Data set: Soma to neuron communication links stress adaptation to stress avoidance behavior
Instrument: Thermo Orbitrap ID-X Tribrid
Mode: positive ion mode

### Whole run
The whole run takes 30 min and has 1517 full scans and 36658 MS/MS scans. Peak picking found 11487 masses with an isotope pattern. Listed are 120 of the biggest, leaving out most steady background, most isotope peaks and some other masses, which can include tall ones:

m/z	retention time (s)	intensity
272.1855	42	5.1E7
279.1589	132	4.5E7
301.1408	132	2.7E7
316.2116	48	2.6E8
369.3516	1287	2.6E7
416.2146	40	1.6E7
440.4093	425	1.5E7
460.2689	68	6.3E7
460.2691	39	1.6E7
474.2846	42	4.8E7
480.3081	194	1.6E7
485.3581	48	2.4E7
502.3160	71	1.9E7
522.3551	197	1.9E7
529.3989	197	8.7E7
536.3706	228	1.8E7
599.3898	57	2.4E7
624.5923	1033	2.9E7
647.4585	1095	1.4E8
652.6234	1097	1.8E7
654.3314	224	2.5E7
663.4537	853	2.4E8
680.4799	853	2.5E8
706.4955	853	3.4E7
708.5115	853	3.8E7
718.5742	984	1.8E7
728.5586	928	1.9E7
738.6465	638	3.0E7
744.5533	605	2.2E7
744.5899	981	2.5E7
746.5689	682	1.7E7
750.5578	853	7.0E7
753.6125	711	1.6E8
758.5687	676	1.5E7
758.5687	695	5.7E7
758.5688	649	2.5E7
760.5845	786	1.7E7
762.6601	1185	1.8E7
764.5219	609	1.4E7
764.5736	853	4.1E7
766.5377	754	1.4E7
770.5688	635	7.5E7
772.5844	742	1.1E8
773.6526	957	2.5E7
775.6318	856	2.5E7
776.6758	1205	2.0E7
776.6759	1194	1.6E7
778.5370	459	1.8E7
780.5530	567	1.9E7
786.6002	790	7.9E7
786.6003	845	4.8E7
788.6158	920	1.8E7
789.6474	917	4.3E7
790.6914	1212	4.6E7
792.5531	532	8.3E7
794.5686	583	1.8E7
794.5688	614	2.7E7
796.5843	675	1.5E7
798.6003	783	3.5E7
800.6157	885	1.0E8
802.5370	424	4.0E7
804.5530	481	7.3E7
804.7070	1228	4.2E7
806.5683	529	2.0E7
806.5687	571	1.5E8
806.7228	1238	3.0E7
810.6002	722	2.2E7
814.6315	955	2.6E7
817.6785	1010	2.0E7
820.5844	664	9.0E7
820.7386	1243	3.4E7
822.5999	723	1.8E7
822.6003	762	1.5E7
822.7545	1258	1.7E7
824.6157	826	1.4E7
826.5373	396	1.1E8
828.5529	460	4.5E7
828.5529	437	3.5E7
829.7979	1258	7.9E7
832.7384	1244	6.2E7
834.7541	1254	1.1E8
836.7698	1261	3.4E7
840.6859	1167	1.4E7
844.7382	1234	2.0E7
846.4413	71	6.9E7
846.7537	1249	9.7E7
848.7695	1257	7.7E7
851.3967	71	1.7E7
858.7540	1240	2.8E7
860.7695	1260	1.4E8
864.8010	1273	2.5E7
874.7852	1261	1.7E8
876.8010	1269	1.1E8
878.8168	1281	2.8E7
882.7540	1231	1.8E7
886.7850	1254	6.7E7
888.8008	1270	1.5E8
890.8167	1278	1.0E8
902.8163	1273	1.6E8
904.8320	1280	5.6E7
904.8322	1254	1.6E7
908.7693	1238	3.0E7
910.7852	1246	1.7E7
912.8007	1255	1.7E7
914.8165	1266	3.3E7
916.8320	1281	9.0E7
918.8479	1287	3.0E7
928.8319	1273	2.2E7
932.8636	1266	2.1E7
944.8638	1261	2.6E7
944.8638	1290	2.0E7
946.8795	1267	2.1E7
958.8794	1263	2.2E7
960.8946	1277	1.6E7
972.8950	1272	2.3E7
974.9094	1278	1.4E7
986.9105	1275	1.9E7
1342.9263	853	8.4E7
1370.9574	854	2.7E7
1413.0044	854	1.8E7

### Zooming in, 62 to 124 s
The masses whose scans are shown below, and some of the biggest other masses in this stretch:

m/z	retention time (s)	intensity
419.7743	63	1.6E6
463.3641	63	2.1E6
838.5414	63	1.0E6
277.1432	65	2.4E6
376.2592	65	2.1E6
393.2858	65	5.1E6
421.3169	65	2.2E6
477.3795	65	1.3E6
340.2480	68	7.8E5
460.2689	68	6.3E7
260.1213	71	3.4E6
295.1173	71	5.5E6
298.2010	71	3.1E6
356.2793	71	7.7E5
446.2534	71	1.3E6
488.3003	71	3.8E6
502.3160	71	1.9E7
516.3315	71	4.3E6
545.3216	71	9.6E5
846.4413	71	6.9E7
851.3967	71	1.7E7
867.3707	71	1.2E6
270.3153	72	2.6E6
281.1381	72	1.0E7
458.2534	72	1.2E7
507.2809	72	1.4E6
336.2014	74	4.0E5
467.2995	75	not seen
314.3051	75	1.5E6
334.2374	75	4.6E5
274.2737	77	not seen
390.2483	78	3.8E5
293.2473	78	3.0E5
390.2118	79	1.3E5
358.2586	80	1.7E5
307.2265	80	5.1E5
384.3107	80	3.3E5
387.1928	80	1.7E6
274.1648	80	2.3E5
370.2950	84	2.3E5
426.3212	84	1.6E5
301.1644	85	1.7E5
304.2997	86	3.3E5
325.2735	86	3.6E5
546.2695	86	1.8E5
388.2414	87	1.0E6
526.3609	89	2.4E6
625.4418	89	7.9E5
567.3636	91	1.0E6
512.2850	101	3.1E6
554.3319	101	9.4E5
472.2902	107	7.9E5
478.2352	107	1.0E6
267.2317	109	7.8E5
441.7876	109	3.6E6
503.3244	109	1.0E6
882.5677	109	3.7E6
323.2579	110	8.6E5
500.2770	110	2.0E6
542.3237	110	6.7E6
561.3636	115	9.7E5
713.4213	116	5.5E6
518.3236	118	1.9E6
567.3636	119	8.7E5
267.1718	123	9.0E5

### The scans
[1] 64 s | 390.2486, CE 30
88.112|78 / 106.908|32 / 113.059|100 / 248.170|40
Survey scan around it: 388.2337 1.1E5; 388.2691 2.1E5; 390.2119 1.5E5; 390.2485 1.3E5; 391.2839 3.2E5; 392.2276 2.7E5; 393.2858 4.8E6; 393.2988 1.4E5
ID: Ion formula probably C19H36NO7+. A better scan would help confirm this. (p = 0.87) The spectrum may be mixed.
Peak assignments: 88.112 C5H14N+ | 113.059 C6H9O2+

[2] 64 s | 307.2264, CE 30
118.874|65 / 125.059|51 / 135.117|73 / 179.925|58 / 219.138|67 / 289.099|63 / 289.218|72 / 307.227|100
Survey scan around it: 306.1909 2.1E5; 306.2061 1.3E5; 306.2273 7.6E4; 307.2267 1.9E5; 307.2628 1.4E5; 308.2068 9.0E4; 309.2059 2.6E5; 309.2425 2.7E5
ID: C19H31O3+; most likely C19H30O3 as [M+H]+. No structure assigned.

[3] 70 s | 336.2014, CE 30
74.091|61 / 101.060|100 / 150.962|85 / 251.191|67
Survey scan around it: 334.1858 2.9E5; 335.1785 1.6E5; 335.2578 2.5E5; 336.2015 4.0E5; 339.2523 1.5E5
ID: The ion is C15H30NO7+. A better scan would help confirm this. Some main peaks are unassigned, so the spectrum may be mixed.

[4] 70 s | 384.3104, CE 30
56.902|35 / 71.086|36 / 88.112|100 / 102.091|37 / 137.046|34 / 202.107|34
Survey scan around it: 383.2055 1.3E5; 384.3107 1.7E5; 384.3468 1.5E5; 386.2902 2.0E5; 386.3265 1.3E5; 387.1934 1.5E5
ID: Ion formula probably C22H42NO4+. (p = 0.65).
Peak assignments: 71.086 C5H11+ | 88.112 C5H14N+ | 102.091 C5H12NO+ | 137.046 C7H7NO2+• | 202.107 C9H16NO4+

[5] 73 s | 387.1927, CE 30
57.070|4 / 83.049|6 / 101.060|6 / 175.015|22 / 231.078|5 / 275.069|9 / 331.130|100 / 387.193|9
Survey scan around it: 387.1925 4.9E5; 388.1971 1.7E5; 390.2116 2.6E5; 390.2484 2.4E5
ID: Ion formula probably C21H27N2O5+. A better scan would help confirm this.

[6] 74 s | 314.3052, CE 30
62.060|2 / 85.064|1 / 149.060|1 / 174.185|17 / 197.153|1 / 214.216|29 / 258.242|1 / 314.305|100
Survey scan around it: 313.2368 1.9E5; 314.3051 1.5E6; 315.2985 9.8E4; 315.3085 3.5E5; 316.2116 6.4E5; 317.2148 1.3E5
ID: C19H40NO2+; most likely C19H39NO2 as [M+H]+. No structure assigned. (p = 0.97).
Peak assignments: 62.060 C2H8NO+ | 85.064 C5H9O+ | 174.185 C10H24NO+ | 214.216 C13H28NO+ | 258.242 C15H32NO2+ loss of C4H8 | 314.305 C19H40NO2+ (precursor)

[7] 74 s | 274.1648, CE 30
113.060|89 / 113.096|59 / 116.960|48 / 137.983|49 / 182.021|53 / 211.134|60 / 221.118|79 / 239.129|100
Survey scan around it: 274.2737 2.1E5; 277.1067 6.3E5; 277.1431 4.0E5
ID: Ion formula probably C13H24NO5+.

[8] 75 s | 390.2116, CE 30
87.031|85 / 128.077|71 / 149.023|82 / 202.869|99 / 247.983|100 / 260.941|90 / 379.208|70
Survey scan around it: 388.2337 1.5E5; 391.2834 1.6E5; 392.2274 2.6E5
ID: Ion formula probably C18H32NO8+. A better scan would help confirm this. Some main peaks are unassigned, so the spectrum may be mixed.

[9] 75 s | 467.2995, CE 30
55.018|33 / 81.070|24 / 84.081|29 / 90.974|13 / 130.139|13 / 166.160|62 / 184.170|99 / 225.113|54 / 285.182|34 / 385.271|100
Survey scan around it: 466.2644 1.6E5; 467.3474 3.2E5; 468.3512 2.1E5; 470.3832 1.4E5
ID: Fragments with one fitting formula: 84.081 C5H10N+, 81.070 C6H9+, 55.018 C3H3O+. Commonly read as 84.081 (lysine or pipecolate immonium), though other structures fit.

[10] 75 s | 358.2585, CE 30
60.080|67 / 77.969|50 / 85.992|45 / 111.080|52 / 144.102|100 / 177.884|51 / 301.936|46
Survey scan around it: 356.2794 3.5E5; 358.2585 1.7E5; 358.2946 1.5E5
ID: Ion formula probably C19H36NO5+. (p = 0.65).
Peak assignments: 60.080 C3H10N+ | 111.080 C7H11O+ | 144.102 C7H14NO2+

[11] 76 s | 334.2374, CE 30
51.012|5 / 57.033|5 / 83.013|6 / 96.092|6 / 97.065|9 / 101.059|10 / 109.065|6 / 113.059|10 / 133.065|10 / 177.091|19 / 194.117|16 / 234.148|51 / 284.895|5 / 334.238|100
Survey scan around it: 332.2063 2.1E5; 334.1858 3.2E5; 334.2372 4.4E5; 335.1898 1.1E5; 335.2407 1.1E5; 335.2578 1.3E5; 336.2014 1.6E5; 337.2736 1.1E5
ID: C20H32NO3+; most likely C20H31NO3 as [M+H]+. No structure assigned. (p = 0.82).
Peak assignments: 57.033 C3H5O+ | 83.013 C4H3O2+ | 97.065 C6H9O+ | 101.059 C5H9O2+ | 109.065 C7H9O+ | 113.059 C6H9O2+ | 133.065 C9H9O+ | 177.091 C11H13O2+ | 194.117 C11H16NO2+ | 234.148 C14H20NO2+ | 334.238 C20H32NO3+ (precursor)

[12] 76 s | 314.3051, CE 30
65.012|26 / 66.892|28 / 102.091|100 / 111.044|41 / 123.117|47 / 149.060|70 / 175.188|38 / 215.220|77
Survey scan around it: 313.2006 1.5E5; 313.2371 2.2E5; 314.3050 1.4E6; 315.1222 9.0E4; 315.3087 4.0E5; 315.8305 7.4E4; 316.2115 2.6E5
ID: The ion is C19H40NO2+. A better scan would help confirm this.

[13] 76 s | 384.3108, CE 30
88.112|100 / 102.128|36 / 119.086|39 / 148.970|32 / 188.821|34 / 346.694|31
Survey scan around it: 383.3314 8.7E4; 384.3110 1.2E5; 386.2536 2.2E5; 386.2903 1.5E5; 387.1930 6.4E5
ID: Ion formula probably C22H42NO4+. A better scan would help confirm this. (p = 0.88).
Peak assignments: 88.112 C5H14N+ | 102.128 C6H16N+ | 119.086 C9H11+

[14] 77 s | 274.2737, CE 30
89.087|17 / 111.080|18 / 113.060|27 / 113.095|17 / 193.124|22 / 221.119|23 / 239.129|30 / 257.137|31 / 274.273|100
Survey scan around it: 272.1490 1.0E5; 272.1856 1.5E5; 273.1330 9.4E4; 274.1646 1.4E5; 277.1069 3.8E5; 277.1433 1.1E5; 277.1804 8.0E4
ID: Ion formula probably C16H36NO2+.

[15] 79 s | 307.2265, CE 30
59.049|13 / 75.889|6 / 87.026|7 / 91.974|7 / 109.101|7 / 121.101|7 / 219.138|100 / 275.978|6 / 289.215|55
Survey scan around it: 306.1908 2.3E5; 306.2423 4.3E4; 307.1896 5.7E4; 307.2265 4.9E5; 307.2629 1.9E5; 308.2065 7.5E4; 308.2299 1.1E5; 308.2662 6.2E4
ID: The ion is C19H31O3+. (p = 0.98).
Peak assignments: 59.049 C3H7O+ | 109.101 C8H13+ | 121.101 C9H13+ | 219.138 C14H19O2+ loss of C5H12O | 289.215 C19H29O2+ loss of H2O

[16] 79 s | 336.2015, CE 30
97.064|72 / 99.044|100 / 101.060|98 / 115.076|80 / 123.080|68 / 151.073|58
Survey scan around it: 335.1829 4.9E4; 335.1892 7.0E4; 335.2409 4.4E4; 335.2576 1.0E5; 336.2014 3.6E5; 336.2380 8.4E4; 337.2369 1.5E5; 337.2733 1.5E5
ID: The ion is C15H30NO7+. (p = 0.94).
Peak assignments: 97.064 C6H9O+ | 99.044 C5H7O2+ | 101.060 C5H9O2+ | 115.076 C6H11O2+ | 123.080 C8H11O+

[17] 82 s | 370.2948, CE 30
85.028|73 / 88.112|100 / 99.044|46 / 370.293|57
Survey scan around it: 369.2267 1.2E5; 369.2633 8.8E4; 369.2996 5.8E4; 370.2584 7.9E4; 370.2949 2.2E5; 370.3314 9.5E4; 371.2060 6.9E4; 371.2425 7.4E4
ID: The ion is C21H40NO4+. (p = 0.94). Likely class: Fatty Acyls.
Peak assignments: 85.028 C4H5O2+ | 88.112 C5H14N+ | 99.044 C5H7O2+ | 370.293 C21H40NO4+ (precursor)

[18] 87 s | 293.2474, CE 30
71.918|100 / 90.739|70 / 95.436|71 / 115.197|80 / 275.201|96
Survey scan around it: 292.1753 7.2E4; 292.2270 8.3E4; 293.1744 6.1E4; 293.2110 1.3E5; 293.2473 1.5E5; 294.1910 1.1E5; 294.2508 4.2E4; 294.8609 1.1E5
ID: The ion is C19H33O2+. A better scan would help confirm this. Some main peaks are unassigned, so the spectrum may be mixed. The spectrum may be mixed.

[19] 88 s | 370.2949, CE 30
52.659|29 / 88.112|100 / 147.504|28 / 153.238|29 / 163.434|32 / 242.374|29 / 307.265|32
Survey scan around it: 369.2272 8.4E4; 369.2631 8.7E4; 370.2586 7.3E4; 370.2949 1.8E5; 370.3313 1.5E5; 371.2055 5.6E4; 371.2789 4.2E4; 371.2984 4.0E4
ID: The ion is C21H40NO4+. A better scan would help confirm this. Some main peaks are unassigned, so the spectrum may be mixed. The spectrum may be mixed.

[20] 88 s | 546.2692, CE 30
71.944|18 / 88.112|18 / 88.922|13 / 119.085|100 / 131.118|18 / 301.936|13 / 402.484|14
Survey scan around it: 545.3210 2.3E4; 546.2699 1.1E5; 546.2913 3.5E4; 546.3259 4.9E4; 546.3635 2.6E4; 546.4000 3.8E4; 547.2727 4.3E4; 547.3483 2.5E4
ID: Fragments with one fitting formula: 131.118 C6H15N2O+, 119.085 C9H11+. The spectrum may be mixed.

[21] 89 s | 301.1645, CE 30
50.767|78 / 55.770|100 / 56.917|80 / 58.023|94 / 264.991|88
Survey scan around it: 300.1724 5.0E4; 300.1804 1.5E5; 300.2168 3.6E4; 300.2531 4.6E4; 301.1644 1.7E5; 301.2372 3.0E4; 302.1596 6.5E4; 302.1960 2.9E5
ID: Ion formula probably C15H25O6+. A better scan would help confirm this. Some main peaks are unassigned, so the spectrum may be mixed.

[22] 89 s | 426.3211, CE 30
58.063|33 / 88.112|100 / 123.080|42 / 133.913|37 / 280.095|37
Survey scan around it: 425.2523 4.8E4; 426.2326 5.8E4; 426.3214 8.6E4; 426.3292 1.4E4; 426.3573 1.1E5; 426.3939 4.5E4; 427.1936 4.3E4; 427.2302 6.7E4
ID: The ion is C24H44NO5+. (p = 0.93).
Peak assignments: 88.112 C5H14N+ | 123.080 C8H11O+

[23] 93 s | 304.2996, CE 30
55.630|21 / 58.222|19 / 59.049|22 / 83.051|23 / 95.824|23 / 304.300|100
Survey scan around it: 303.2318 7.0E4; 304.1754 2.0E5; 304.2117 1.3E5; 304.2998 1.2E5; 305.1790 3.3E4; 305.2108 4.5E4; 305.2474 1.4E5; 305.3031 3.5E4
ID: Ion formula probably C21H38N+. A better scan would help confirm this. Some main peaks are unassigned, so the spectrum may be mixed. The spectrum may be mixed.

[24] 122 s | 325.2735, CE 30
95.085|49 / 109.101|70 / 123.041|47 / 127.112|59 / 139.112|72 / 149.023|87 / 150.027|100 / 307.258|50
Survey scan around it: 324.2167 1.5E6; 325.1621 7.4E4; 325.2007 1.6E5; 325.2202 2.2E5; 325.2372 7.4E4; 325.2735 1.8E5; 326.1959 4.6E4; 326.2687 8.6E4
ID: Ion formula probably C20H37O3+. The spectrum may be mixed.

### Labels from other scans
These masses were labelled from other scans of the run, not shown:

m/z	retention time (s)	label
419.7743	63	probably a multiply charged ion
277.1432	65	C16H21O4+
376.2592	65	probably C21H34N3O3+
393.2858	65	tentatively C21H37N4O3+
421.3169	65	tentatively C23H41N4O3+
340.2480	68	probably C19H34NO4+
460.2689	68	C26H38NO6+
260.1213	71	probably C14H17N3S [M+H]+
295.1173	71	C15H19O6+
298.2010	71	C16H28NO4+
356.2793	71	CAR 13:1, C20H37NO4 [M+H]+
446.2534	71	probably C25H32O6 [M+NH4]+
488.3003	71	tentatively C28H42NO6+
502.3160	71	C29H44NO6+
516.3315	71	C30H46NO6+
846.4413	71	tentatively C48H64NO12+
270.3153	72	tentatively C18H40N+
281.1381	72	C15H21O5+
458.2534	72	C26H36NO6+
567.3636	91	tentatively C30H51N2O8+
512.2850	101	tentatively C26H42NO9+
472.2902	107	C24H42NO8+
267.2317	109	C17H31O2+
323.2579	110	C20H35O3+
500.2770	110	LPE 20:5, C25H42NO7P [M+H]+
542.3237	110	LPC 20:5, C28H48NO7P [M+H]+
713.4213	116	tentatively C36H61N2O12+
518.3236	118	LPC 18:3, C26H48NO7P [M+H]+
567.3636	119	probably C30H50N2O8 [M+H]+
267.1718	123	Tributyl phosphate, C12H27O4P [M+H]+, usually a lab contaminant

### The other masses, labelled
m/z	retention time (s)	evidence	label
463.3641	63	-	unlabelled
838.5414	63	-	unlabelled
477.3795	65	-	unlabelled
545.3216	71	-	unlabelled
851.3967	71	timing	probably [M+Na]+ of the molecule that gives 846.4413 (tentatively C48H60O12)
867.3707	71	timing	probably [M+K]+ of the molecule that gives 846.4413 (tentatively C48H60O12)
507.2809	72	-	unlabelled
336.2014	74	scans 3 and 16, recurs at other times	probably C15H30NO7+ (the spectrum may be mixed) (perhaps background, or a peak's tail)
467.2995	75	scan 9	unlabelled
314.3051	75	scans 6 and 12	probably C19H39NO2 [M+H]+
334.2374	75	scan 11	probably C20H31NO3 [M+H]+
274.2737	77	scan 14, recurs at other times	tentatively C16H36NO2+ (not in the survey scan, so doubtful) (perhaps background, or a peak's tail)
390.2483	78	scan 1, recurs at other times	tentatively C19H36NO7+ (the spectrum may be mixed) (perhaps background, or a peak's tail)
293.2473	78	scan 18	probably C19H33O2+ (the spectrum may be mixed)
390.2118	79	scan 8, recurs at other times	tentatively C18H32NO8+ (the spectrum may be mixed) (perhaps background, or a peak's tail)
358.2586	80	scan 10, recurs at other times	tentatively C19H36NO5+ (perhaps background, or a peak's tail)
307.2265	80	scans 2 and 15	probably C19H30O3 [M+H]+
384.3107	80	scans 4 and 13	tentatively C22H42NO4+
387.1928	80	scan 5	tentatively C21H27N2O5+
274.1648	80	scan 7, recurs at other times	tentatively C13H24NO5+ (perhaps background, or a peak's tail)
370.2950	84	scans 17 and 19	C21H40NO4+
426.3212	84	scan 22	C24H44NO5+
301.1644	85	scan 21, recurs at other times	tentatively C15H25O6+ (the spectrum may be mixed) (perhaps background, or a peak's tail)
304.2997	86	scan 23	tentatively C21H38N+ (the spectrum may be mixed)
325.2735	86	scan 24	tentatively C20H37O3+ (the spectrum may be mixed)
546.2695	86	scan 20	unlabelled
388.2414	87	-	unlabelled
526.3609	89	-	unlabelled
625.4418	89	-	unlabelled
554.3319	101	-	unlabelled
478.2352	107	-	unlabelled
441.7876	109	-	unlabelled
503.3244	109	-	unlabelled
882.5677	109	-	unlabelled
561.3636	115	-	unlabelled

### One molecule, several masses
- At 71 s, 3 masses probably come from one molecule, C48H60O12: 846.4413 [M+NH4]+, 851.3967 [M+Na]+ and 867.3707 [M+K]+.